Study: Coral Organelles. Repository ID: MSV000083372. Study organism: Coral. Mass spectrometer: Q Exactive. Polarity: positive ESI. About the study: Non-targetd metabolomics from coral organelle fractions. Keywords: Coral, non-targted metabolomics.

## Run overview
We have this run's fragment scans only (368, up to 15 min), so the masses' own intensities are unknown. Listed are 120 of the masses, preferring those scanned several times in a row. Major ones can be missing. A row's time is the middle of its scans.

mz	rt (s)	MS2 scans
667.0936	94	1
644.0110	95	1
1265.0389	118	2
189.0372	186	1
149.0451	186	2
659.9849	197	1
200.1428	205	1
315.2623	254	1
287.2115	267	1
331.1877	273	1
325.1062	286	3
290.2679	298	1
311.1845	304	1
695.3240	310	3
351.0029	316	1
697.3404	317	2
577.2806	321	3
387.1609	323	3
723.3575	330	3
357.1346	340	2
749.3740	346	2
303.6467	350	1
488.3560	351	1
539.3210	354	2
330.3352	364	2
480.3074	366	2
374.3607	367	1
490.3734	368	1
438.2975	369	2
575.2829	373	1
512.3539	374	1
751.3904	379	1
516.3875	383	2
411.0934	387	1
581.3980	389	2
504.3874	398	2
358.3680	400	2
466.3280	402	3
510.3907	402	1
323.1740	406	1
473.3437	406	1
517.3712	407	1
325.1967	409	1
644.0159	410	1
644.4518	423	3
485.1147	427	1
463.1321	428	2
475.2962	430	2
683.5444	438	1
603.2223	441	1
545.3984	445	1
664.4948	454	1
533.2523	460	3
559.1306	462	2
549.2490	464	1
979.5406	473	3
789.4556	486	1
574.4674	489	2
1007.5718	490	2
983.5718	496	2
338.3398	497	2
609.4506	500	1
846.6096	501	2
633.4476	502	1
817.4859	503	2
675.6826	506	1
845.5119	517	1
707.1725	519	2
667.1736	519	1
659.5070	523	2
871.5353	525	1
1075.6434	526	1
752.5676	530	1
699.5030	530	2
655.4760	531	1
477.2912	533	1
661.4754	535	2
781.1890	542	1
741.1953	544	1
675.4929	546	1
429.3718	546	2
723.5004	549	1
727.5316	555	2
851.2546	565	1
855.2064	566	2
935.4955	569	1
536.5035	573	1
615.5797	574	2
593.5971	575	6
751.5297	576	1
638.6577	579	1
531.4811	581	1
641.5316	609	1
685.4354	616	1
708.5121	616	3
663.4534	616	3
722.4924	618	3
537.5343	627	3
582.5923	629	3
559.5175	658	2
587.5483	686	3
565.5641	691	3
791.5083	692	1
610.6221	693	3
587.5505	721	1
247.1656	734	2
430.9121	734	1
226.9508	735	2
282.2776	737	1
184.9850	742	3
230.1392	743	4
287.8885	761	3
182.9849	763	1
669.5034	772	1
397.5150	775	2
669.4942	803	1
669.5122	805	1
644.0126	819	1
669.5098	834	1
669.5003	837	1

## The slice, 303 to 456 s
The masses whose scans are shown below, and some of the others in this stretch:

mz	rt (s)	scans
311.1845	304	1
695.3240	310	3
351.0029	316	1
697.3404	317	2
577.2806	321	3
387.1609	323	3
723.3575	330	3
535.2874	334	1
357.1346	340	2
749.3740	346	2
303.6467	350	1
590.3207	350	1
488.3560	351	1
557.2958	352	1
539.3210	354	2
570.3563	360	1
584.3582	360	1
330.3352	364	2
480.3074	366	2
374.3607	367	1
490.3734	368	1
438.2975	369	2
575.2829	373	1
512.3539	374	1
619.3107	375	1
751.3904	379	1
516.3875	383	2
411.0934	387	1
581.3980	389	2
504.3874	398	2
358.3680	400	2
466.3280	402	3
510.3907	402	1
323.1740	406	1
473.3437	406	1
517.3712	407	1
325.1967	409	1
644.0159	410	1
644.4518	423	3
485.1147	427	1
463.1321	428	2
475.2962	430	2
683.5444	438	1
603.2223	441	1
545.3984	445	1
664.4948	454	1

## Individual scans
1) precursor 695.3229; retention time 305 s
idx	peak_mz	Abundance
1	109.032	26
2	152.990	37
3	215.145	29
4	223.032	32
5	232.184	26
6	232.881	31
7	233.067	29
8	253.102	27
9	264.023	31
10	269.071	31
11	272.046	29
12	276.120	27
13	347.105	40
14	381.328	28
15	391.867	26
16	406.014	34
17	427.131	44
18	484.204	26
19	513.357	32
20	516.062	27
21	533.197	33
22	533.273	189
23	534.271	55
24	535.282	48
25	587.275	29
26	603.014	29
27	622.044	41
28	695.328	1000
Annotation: Best ion formula, uncertain: C33H52NaO14+. A better scan would help confirm this.

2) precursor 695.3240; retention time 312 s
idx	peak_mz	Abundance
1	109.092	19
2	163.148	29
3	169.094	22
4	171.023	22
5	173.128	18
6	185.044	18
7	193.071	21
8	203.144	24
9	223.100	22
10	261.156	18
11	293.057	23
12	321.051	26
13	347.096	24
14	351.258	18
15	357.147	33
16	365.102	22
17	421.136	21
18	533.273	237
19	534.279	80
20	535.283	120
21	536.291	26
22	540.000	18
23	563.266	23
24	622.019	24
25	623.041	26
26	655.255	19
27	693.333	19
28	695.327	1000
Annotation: Best ion formula, uncertain: C33H52NaO14+. (p = 0.61).
Peak formulas, by exact mass: m/z 163.148 C12H19+; m/z 185.044 C8H9O5+; m/z 193.071 C7H13O6+; m/z 347.096 C12H20NaO10+; m/z 365.102 C21H17O6+; m/z 421.136 C17H25O12+; m/z 533.273 C27H42NaO9+; m/z 534.279 C27H43NaO9+•; m/z 563.266 C24H44NaO13+; m/z 695.327 C33H52NaO14+ (precursor)

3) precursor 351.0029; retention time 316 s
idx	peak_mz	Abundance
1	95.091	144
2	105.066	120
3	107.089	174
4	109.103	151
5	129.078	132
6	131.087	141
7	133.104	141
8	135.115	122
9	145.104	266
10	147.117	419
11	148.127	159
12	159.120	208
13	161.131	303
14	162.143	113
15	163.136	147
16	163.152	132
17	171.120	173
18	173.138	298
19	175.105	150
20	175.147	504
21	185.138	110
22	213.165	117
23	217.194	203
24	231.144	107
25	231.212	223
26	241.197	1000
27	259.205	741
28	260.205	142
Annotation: Small ions: 147.117 C11H15+, 105.066 C3H9N2O2+. Formula: undetermined. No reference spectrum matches.

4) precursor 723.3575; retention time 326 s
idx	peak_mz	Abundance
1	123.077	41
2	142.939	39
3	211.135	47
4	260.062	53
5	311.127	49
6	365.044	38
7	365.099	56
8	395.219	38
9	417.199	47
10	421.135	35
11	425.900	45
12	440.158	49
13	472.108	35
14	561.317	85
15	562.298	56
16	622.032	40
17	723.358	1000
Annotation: Best ion formula, uncertain: C35H56NaO14+. A better scan would help confirm this.

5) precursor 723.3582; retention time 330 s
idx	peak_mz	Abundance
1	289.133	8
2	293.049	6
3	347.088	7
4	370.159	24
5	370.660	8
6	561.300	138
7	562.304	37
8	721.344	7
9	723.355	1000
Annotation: Best ion formula, uncertain: C36H52N4NaO10+.

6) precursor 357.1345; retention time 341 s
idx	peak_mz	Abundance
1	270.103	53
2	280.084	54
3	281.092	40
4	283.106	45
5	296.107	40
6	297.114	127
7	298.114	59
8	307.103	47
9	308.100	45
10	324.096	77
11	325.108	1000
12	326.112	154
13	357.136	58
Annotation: Best ion formula, uncertain: C20H21O6+. A better scan would help confirm this. (p = 0.73).
Peak formulas, by exact mass: m/z 325.108 C19H17O5+; m/z 357.136 C20H21O6+ (precursor)

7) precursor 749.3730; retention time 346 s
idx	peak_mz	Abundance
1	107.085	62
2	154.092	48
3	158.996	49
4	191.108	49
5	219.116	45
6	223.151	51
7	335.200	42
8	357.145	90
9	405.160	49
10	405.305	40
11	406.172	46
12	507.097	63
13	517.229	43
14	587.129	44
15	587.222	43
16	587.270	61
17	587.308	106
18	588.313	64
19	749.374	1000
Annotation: Best ion formula, uncertain: C37H58NaO14+. A better scan would help confirm this. (p = 0.73).
Peak formulas, by exact mass: m/z 107.085 C8H11+; m/z 191.108 C12H15O2+; m/z 219.116 C17H15+; m/z 335.200 C23H27O2+; m/z 406.172 C32H22+•; m/z 517.229 C24H37O12+; m/z 587.270 C28H43O13+; m/z 587.308 C29H47O12+; m/z 749.374 C37H58NaO14+ (precursor)

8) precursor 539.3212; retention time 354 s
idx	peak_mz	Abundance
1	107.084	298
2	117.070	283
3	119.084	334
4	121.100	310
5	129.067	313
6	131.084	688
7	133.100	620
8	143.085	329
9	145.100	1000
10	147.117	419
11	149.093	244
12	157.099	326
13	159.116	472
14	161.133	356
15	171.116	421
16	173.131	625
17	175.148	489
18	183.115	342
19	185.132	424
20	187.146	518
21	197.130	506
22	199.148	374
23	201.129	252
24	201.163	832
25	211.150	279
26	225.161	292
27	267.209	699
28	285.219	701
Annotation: Small ions: 161.133 C12H17+, 147.117 C11H15+, 117.070 C9H9+. Formula: undetermined. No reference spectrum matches.

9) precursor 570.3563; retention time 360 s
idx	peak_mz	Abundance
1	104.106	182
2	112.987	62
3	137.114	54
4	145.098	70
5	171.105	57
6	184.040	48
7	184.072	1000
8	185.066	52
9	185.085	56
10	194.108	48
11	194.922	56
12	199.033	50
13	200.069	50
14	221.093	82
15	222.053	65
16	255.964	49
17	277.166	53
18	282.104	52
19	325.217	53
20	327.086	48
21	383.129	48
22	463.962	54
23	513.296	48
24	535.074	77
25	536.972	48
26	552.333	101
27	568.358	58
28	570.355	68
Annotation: [M+H]+ of LPC 22:5, C30H52NO7P (rule-based lipid annotation).
Peak formulas, by exact mass: m/z 104.106 C5H14NO+; m/z 112.987 C4HO4+; m/z 184.040 C11H6NO2+; m/z 221.093 C9H18O4P+; m/z 222.053 C7H13NO5P+; m/z 513.296 C27H46O7P+; m/z 570.355 C30H53NO7P+ (precursor)

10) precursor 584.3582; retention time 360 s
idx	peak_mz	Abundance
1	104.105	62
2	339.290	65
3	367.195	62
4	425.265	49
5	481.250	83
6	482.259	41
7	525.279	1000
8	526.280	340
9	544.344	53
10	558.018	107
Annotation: Best ion formula, uncertain: C32H51NNaO7+. Another ion of the same compound would help confirm this.

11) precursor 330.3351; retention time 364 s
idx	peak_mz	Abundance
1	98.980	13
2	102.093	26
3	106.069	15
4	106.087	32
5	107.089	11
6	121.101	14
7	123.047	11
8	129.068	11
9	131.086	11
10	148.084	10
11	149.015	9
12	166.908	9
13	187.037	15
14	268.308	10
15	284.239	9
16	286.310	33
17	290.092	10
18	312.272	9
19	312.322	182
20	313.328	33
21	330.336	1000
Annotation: Ion formula C20H44NO2+; adduct and structure open.

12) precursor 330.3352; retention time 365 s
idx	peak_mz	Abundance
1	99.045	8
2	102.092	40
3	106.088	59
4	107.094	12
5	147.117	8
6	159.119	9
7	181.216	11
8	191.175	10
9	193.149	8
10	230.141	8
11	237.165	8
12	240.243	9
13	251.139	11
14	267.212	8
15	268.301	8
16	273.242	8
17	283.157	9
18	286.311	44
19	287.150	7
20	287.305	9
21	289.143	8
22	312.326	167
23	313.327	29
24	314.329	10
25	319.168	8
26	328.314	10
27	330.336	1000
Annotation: Ion formula C20H44NO2+; adduct and structure open. (p = 1.00). Likely class: Fatty Acyls.
Peak formulas, by exact mass: m/z 268.301 C18H38N+; m/z 286.311 C18H40NO+; m/z 312.326 C20H42NO+; m/z 330.336 C20H44NO2+ (precursor)

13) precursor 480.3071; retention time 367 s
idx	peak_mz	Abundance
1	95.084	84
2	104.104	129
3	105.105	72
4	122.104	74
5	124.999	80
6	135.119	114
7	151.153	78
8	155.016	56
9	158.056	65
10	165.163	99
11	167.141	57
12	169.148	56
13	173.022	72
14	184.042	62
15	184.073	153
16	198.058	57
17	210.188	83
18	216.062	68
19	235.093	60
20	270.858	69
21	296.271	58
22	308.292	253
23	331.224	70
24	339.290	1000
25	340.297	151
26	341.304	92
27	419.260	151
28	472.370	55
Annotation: Best ion formula, uncertain: C23H47NO7P+. (p = 0.75). Likely class: Glycerophospholipids.
Peak formulas, by exact mass: m/z 165.163 C12H21+; m/z 173.022 C3H10O6P+; m/z 184.073 C5H15NO4P+; m/z 339.290 C21H39O3+

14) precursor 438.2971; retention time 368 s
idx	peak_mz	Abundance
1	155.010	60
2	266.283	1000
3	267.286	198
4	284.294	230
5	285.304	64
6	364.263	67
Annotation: Ion formula C21H45NO6P+; adduct and structure open.

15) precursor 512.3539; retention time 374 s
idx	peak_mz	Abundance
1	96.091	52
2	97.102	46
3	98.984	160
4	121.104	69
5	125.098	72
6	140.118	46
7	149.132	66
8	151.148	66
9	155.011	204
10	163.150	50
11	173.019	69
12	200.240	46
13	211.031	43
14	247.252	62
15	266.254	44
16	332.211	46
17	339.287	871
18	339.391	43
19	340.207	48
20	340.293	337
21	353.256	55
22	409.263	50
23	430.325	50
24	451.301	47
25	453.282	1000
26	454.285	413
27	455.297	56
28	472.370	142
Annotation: Neutral losses: C3H9N to 453.282. Small ions: 151.148 C11H19+. Formula: undetermined. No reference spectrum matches.

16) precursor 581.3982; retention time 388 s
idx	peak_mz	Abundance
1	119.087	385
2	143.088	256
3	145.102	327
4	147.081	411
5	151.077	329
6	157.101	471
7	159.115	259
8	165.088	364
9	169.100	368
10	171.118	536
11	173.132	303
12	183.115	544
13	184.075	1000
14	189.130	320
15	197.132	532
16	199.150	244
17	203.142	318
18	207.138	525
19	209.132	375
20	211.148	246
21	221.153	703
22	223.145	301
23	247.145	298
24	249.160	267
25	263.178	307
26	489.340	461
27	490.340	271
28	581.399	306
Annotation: Small ions: 157.101 C12H13+, 145.102 C11H13+. Formula: undetermined. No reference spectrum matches.

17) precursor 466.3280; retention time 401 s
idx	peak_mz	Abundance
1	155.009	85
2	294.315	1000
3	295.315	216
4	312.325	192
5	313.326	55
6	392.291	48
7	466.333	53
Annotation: Ion C23H49NO6P+, likely [M+H]+ of C23H48NO6P; structure open. (p = 0.98). Likely class: Glycerophospholipids.
Peak formulas, by exact mass: m/z 294.315 C20H40N+; m/z 466.333 C23H49NO6P+ (precursor)
Possible structures for C23H48NO6P [M+H]+ (probability): CCCCCCCCC=CCCCCCCCCNCCOP(=O)(O)OCC(O)CO (in silico) (0.09); none of these (0.91)

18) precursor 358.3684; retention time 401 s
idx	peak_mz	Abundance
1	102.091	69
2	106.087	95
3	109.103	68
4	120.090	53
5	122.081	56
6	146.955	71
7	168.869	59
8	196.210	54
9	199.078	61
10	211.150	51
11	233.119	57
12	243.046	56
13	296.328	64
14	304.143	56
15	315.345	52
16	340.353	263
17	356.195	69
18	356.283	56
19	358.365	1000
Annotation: Small ions: 122.081 C4H12NO3+, 106.087 C4H12NO2+. Formula: undetermined. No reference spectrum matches.

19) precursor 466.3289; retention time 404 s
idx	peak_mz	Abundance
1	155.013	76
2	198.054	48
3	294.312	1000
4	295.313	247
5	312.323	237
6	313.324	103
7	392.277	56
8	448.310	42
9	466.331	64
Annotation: Best ion formula, uncertain: C23H49NO6P+. A better scan would help confirm this.

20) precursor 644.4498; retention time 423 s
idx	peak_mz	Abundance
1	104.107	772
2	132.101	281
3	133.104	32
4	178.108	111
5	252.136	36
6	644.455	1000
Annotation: Tentatively CCC=CCC=CCC=CCC=CCC=CCC=CCC=CCCCCCC(=O)OCC(O)COC(OCC[N+](C)(C)C)C(=O)[O-] or a related isomer (C38H61NO7, [M+H]+). A better scan would help confirm this. (p = 0.64).
Peak formulas, by exact mass: m/z 104.107 C5H14NO+; m/z 132.101 C6H14NO2+; m/z 178.108 C7H16NO4+; m/z 644.455 C38H62NO7+ (precursor)

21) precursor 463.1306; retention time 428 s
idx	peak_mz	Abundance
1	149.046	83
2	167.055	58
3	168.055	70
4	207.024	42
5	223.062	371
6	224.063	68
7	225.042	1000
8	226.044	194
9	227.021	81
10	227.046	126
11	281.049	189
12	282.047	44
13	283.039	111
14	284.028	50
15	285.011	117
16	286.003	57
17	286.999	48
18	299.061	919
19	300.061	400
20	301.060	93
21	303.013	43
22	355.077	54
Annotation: Small ions: 168.055 C10H6N3+, 149.046 C6H5N4O+. Formula: undetermined. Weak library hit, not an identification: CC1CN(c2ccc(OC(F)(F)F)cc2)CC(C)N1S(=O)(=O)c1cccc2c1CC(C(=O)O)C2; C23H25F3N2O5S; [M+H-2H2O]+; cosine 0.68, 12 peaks.

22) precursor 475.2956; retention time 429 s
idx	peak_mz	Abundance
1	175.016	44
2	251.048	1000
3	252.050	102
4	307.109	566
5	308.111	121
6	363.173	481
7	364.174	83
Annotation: Ion C28H44O4P+, likely [M+H]+ of C28H43O4P; structure open. (p = 0.88). Likely class: Organic phosphoric acids and derivatives.
Peak formulas, by exact mass: m/z 175.016 C6H8O4P+; m/z 251.048 C12H12O4P+; m/z 307.109 C16H20O4P+; m/z 363.173 C20H28O4P+

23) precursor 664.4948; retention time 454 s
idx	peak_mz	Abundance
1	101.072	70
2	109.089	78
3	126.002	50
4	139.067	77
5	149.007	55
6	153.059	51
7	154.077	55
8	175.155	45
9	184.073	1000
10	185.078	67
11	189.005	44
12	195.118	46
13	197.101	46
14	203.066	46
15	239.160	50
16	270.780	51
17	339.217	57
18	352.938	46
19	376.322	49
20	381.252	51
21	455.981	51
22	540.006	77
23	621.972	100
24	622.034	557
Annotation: Fragments are those of a phosphatidylcholine. Mass fits PC 27:0, C35H70NO8P, as [M+H]+.
Peak formulas, by exact mass: m/z 184.073 C5H15NO4P+; m/z 195.118 C15H15+; m/z 339.217 C19H31O5+

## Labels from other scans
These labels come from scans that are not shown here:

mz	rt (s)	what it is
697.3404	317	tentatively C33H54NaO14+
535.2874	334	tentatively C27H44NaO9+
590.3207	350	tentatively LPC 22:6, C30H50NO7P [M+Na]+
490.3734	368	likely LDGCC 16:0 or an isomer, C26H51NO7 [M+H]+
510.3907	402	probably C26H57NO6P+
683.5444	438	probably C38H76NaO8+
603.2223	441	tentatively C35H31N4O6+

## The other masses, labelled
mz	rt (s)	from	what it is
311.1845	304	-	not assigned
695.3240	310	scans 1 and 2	tentatively C33H52NaO14+
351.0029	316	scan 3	not assigned
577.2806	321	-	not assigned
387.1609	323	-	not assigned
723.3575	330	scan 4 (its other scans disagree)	tentatively C35H56NaO14+
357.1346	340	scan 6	tentatively C20H21O6+
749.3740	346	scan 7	tentatively C37H58NaO14+
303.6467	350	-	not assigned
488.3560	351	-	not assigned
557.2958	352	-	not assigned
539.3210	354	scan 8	not assigned
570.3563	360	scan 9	LPC 22:5, C30H52NO7P [M+H]+
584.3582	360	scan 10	tentatively C32H51NNaO7+
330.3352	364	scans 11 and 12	probably C20H44NO2+
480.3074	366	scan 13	tentatively C23H47NO7P+
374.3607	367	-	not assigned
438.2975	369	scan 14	probably C21H45NO6P+
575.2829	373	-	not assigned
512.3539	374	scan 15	not assigned
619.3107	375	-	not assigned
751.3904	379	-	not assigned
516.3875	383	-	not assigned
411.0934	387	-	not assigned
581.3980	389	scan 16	not assigned
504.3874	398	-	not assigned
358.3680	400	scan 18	not assigned
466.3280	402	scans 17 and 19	probably C23H48NO6P [M+H]+
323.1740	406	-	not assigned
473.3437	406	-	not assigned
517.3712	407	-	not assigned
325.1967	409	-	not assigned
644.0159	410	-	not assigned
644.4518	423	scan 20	tentatively CCC=CCC=CCC=CCC=CCC=CCC=CCC=CCCCCCC(=O)OCC(O)COC(OCC[N+](C)(C)C)C(=O)[O-] or an isomer, C38H61NO7 [M+H]+
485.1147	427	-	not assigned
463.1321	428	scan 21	not assigned
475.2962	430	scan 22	probably C28H43O4P [M+H]+
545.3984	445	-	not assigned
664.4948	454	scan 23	PC 27:0, C35H70NO8P [M+H]+